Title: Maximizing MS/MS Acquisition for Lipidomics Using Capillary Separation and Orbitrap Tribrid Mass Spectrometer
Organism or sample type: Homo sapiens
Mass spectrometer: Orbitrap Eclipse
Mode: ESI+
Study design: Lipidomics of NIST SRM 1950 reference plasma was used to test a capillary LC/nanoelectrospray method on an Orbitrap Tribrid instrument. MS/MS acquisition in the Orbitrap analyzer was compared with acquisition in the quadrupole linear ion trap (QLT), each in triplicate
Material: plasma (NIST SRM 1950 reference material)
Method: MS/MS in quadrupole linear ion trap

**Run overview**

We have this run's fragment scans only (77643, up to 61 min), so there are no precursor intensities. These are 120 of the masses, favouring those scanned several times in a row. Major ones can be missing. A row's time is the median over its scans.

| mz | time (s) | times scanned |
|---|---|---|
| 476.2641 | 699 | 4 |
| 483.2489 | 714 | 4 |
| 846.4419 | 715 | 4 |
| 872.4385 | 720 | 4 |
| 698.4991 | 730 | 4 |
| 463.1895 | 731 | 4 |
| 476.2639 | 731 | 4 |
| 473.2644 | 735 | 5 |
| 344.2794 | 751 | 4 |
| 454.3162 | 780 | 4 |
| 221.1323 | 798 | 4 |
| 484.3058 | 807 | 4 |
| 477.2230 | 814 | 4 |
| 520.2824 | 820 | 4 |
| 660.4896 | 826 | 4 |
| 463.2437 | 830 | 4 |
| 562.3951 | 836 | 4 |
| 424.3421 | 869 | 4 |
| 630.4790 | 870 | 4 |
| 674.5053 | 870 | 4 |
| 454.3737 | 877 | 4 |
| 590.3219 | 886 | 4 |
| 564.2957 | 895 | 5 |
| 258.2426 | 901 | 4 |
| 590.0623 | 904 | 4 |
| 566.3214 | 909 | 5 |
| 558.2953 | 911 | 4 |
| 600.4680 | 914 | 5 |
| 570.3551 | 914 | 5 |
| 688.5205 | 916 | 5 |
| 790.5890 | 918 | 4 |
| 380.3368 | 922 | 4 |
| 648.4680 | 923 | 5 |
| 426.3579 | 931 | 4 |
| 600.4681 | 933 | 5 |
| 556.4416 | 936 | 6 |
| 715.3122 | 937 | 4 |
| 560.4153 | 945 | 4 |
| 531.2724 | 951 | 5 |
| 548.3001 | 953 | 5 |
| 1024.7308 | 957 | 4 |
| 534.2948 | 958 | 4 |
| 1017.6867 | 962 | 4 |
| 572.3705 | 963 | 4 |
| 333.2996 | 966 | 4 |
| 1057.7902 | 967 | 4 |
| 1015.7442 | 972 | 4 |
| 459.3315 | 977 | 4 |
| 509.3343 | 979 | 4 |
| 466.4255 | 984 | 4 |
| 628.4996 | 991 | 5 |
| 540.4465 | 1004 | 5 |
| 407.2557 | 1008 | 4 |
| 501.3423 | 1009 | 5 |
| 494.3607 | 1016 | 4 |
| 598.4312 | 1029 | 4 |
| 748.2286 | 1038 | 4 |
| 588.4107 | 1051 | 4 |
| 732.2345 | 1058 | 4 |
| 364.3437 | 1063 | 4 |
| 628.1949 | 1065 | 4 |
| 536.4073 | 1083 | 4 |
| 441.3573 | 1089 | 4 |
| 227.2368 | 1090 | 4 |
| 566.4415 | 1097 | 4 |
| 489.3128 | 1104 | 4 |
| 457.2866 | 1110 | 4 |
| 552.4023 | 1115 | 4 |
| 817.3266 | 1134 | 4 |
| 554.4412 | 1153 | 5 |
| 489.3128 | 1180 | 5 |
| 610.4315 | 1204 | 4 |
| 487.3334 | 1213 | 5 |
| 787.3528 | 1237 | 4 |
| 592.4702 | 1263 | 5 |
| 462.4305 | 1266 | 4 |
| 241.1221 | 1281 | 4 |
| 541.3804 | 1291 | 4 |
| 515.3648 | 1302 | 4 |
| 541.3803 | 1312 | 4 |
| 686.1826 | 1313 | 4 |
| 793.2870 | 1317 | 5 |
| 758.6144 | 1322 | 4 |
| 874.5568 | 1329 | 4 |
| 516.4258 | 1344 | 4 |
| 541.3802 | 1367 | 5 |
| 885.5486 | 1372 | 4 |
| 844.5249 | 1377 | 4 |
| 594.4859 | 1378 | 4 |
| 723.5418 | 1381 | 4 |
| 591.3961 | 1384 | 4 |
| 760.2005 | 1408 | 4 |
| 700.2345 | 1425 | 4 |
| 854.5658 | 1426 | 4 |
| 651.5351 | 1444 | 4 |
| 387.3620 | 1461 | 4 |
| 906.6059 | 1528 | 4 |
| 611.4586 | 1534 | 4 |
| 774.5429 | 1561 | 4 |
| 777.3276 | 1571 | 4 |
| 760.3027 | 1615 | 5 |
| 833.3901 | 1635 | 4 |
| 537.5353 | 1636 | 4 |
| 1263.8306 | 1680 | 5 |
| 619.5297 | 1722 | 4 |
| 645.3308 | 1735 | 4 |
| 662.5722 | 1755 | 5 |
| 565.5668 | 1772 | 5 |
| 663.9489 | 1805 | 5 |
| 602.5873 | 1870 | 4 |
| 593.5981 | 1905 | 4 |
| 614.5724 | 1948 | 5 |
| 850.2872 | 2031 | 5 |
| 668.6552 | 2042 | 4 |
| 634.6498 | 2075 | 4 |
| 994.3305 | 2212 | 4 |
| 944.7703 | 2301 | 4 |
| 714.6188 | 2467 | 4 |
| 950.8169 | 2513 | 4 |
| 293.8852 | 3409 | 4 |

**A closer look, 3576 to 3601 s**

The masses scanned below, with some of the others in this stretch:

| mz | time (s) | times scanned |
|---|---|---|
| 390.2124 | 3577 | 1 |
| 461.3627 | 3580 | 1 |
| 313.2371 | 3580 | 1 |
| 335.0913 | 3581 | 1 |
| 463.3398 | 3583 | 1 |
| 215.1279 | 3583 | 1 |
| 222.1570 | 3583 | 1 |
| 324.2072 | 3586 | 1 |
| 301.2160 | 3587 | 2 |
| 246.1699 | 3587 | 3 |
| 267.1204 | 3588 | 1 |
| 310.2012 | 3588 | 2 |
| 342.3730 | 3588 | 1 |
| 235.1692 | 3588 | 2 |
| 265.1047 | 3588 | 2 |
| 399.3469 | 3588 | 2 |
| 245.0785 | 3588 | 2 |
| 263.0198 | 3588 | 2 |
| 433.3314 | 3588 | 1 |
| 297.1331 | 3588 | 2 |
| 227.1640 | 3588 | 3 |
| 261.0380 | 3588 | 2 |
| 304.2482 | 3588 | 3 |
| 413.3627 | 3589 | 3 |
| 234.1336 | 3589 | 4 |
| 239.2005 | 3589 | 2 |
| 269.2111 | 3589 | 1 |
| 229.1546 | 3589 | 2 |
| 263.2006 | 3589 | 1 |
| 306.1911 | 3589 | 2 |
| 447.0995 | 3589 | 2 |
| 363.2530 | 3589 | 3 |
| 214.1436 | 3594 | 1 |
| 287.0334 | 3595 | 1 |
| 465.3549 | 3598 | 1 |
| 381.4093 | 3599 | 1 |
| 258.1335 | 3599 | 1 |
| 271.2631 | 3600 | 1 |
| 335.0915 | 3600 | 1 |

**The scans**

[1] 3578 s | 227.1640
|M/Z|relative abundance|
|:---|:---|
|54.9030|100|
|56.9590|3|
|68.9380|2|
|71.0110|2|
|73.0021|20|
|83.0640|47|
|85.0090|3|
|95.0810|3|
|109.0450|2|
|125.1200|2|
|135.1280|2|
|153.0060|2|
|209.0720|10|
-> Ion formula C13H23O3+; adduct and structure open. A better scan would help confirm this. Some main peaks are unassigned, so the spectrum may be mixed.

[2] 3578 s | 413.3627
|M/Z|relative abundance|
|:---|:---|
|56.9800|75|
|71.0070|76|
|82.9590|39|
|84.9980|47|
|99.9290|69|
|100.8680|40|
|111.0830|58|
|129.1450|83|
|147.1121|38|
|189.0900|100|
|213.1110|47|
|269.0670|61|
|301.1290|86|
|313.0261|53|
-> Ion formula probably C25H49O4+.

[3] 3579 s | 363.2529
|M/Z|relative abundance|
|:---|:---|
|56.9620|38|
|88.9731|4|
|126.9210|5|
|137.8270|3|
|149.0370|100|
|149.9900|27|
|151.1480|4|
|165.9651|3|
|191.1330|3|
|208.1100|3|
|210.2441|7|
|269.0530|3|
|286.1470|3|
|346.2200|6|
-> Ion formula C22H35O4+; adduct and structure open. A better scan would help confirm this. Some main peaks are unassigned, so the spectrum may be mixed.

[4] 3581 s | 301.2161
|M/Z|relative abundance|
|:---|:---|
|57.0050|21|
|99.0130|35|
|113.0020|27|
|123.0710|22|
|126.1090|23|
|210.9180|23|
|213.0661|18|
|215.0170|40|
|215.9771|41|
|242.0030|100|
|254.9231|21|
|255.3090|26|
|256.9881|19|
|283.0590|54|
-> Formula: undetermined. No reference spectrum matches.

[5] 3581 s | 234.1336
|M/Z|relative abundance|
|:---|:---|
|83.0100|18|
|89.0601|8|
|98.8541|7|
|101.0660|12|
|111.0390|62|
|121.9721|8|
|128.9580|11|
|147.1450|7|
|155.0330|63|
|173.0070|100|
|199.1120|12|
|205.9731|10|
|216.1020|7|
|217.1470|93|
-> Ion formula probably C10H20NO5+. A better scan would help confirm this. Some main peaks are unassigned, so the spectrum may be mixed.

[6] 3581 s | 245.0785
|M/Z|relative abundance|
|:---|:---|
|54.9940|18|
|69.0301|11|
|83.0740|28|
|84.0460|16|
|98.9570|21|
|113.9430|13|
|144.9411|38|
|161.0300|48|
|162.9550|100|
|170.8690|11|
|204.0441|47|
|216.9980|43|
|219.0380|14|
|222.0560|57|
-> Ion formula probably C12H14NaO4+. Some main peaks are unassigned, so the spectrum may be mixed.

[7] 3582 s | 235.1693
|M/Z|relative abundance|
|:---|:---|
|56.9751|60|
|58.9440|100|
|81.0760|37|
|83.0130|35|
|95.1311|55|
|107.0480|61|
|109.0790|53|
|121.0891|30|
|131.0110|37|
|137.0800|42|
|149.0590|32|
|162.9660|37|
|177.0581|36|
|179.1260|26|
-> Ion formula probably C15H23O2+. Some main peaks are unassigned, so the spectrum may be mixed.

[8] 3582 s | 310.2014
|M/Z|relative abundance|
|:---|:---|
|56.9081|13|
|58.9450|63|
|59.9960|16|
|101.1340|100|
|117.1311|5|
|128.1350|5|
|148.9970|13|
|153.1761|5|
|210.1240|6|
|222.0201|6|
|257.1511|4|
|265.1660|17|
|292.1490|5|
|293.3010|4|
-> Ion formula probably C17H28NO4+. Some main peaks are unassigned, so the spectrum may be mixed.

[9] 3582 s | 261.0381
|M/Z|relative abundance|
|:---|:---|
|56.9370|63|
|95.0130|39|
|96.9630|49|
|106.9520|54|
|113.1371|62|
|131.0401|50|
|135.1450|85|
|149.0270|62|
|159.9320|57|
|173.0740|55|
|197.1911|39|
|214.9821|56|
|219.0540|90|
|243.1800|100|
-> Formula: undetermined. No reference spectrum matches.

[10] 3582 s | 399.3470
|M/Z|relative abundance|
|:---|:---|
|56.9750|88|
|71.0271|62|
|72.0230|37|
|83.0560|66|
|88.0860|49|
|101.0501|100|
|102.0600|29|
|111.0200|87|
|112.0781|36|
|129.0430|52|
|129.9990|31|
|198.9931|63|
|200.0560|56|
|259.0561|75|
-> Ion formula probably C24H47O4+. A better scan would help confirm this. Some main peaks are unassigned, so the spectrum may be mixed.

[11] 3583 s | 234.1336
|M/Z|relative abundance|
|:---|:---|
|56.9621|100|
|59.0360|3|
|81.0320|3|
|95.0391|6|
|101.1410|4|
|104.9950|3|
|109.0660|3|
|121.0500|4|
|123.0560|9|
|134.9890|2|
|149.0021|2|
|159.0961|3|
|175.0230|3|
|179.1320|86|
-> Ion formula probably C10H20NO5+. A better scan would help confirm this. Some main peaks are unassigned, so the spectrum may be mixed.

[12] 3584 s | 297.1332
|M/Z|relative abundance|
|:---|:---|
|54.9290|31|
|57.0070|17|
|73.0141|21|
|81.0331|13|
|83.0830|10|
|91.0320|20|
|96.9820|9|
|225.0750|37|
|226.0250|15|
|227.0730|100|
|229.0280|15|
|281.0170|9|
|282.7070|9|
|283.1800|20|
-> Formula: undetermined. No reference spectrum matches.

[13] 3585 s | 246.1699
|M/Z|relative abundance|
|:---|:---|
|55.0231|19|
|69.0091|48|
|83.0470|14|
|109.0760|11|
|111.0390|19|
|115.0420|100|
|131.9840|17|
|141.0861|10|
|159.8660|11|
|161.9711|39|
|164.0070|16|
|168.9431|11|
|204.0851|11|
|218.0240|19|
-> Ion formula probably C12H24NO4+. Some main peaks are unassigned, so the spectrum may be mixed.

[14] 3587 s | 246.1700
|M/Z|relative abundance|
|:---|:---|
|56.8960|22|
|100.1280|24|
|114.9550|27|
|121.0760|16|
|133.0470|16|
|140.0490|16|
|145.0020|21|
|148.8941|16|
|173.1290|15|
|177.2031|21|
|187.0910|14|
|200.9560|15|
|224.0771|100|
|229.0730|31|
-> Ion formula probably C12H24NO4+. Some main peaks are unassigned, so the spectrum may be mixed.

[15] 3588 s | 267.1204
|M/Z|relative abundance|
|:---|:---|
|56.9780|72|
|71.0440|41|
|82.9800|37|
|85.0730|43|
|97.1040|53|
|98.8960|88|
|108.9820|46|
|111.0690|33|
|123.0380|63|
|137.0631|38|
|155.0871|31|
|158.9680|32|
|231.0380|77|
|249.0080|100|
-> Formula: undetermined. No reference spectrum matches.

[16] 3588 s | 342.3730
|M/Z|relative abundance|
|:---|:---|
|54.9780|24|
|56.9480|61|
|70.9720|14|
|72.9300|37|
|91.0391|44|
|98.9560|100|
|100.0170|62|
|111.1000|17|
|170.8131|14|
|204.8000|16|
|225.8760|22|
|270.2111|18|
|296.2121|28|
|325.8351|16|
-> Formula: undetermined. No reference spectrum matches.

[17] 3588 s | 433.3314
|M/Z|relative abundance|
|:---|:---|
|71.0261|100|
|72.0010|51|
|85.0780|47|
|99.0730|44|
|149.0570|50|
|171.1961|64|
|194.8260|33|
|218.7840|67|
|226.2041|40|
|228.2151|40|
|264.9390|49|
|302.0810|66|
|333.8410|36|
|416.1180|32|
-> Ion formula probably C27H45O4+. Some main peaks are unassigned, so the spectrum may be mixed.

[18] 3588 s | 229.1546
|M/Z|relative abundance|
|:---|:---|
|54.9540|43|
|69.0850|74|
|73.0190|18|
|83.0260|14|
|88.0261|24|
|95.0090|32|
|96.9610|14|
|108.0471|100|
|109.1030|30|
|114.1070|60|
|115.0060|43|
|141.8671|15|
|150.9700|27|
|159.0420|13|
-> Ion formula probably C11H21N2O3+. A better scan would help confirm this.

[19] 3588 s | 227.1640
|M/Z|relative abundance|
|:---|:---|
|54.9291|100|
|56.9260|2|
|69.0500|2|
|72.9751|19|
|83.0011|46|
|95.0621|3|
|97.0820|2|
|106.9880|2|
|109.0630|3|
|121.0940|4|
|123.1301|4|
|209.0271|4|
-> Ion formula C13H23O3+; adduct and structure open. A better scan would help confirm this. Some main peaks are unassigned, so the spectrum may be mixed.

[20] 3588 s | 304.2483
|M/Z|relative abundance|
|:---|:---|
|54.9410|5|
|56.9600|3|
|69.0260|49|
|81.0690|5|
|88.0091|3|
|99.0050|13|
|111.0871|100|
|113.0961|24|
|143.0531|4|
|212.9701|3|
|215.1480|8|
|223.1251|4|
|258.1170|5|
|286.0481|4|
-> Ion formula probably C16H34NO4+. Some main peaks are unassigned, so the spectrum may be mixed.

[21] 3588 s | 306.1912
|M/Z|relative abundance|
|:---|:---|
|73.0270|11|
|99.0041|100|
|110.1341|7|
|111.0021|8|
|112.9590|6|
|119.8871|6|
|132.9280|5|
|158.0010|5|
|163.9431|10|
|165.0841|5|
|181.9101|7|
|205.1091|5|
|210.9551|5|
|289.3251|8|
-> Ion formula probably C14H28NO6+. A better scan would help confirm this. Some main peaks are unassigned, so the spectrum may be mixed.

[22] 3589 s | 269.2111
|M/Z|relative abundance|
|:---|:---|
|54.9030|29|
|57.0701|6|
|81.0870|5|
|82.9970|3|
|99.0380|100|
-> Ion formula probably C16H29O3+. This ion alone may not settle the call. Some main peaks are unassigned, so the spectrum may be mixed.

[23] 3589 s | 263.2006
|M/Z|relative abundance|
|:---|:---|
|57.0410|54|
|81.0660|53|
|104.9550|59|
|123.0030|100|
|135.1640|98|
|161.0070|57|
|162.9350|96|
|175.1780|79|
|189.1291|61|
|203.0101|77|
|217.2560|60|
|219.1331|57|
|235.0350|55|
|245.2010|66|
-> Ion formula probably C17H27O2+. Some main peaks are unassigned, so the spectrum may be mixed.

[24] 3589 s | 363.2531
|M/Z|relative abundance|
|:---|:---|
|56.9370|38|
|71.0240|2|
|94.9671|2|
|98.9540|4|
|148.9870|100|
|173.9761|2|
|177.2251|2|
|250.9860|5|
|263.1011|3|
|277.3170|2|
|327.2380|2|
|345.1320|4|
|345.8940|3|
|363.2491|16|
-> Ion formula C22H35O4+; adduct and structure open. A better scan would help confirm this. Some main peaks are unassigned, so the spectrum may be mixed.

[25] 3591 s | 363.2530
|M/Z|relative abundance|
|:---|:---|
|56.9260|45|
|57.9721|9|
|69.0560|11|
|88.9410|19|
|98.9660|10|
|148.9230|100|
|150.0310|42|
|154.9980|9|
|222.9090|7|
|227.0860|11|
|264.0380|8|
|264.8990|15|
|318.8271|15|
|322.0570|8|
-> Ion formula probably C22H35O4+. Some main peaks are unassigned, so the spectrum may be mixed.

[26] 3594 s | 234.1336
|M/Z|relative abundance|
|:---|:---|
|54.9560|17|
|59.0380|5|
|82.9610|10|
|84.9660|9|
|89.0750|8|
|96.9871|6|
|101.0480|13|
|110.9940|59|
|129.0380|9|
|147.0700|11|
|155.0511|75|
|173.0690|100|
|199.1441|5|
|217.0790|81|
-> Ion formula probably C10H20NO5+. A better scan would help confirm this.

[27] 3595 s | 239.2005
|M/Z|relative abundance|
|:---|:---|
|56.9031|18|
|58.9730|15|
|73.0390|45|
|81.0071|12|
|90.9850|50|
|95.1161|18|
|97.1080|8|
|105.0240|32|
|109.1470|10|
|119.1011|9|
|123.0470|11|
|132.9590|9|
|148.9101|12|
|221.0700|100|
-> Ion formula probably C15H27O2+. Some main peaks are unassigned, so the spectrum may be mixed.

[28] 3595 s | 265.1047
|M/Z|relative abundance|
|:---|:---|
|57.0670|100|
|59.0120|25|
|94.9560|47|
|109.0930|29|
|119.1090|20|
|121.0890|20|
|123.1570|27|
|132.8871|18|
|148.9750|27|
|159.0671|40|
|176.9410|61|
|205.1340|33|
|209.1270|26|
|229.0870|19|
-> Formula: undetermined. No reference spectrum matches.

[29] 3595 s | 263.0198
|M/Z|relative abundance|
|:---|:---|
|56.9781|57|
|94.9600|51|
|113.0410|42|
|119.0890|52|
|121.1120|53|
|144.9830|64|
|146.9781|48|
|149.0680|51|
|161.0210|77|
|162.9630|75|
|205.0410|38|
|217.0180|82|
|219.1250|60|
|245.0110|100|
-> Formula: undetermined. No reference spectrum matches.

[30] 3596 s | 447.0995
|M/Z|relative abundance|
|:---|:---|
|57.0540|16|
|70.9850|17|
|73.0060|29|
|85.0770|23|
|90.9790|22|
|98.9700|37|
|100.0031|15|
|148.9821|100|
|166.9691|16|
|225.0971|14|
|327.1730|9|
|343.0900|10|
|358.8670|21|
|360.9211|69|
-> Formula: undetermined. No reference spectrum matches.

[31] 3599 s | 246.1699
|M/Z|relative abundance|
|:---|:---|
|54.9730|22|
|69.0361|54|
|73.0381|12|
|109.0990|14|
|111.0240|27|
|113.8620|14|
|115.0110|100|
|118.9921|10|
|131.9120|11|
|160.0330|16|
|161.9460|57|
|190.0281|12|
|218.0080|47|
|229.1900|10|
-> Ion formula probably C12H24NO4+. Some main peaks are unassigned, so the spectrum may be mixed.

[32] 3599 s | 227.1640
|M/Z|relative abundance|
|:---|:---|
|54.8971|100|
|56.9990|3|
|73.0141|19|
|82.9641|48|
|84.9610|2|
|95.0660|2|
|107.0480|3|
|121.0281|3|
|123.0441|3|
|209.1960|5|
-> Ion formula C13H23O3+; adduct and structure open. A better scan would help confirm this. Some main peaks are unassigned, so the spectrum may be mixed.

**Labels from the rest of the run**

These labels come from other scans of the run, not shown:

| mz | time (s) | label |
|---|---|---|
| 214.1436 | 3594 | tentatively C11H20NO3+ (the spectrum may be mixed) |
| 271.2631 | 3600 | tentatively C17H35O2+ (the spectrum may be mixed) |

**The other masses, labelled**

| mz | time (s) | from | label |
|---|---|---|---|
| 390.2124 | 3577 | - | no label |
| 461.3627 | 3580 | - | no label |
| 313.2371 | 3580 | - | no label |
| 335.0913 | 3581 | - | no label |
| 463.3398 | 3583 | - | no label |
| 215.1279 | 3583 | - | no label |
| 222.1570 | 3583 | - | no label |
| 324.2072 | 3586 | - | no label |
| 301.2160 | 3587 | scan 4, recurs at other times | no label (perhaps background, or a peak's tail) |
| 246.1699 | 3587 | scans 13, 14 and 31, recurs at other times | tentatively C12H24NO4+ (the spectrum may be mixed) (perhaps background, or a peak's tail) |
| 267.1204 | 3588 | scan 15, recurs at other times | no label (perhaps background, or a peak's tail) |
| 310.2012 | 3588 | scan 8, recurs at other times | tentatively C17H28NO4+ (the spectrum may be mixed) (perhaps background, or a peak's tail) |
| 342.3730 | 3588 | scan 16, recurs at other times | no label (perhaps background, or a peak's tail) |
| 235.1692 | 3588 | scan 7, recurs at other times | tentatively C15H23O2+ (the spectrum may be mixed) (perhaps background, or a peak's tail) |
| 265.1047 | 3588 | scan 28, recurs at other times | no label (perhaps background, or a peak's tail) |
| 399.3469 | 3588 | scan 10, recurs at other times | tentatively C24H47O4+ (the spectrum may be mixed) (perhaps background, or a peak's tail) |
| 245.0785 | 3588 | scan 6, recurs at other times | tentatively C12H14NaO4+ (the spectrum may be mixed) (perhaps background, or a peak's tail) |
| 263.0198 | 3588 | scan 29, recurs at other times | no label (perhaps background, or a peak's tail) |
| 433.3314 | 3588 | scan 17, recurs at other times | tentatively C27H45O4+ (the spectrum may be mixed) (perhaps background, or a peak's tail) |
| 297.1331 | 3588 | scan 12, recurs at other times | no label (perhaps background, or a peak's tail) |
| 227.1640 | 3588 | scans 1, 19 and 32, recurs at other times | probably C13H23O3+ (the spectrum may be mixed) (perhaps background, or a peak's tail) |
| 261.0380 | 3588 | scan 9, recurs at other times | no label (perhaps background, or a peak's tail) |
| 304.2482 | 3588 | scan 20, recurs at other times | tentatively C16H34NO4+ (the spectrum may be mixed) (perhaps background, or a peak's tail) |
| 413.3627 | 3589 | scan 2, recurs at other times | tentatively C25H49O4+ (perhaps background, or a peak's tail) |
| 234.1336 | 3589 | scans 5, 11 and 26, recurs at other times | tentatively C10H20NO5+ (the spectrum may be mixed) (perhaps background, or a peak's tail) |
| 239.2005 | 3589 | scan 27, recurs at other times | tentatively C15H27O2+ (the spectrum may be mixed) (perhaps background, or a peak's tail) |
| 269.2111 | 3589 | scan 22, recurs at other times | tentatively C16H29O3+ (the spectrum may be mixed) (perhaps background, or a peak's tail) |
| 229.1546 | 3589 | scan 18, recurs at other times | tentatively C11H21N2O3+ (perhaps background, or a peak's tail) |
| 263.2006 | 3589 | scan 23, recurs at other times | tentatively C17H27O2+ (the spectrum may be mixed) (perhaps background, or a peak's tail) |
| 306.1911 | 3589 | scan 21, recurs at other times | tentatively C14H28NO6+ (the spectrum may be mixed) (perhaps background, or a peak's tail) |
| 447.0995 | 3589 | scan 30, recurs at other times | no label (perhaps background, or a peak's tail) |
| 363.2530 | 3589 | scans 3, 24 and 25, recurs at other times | probably C22H35O4+ (the spectrum may be mixed) (perhaps background, or a peak's tail) |
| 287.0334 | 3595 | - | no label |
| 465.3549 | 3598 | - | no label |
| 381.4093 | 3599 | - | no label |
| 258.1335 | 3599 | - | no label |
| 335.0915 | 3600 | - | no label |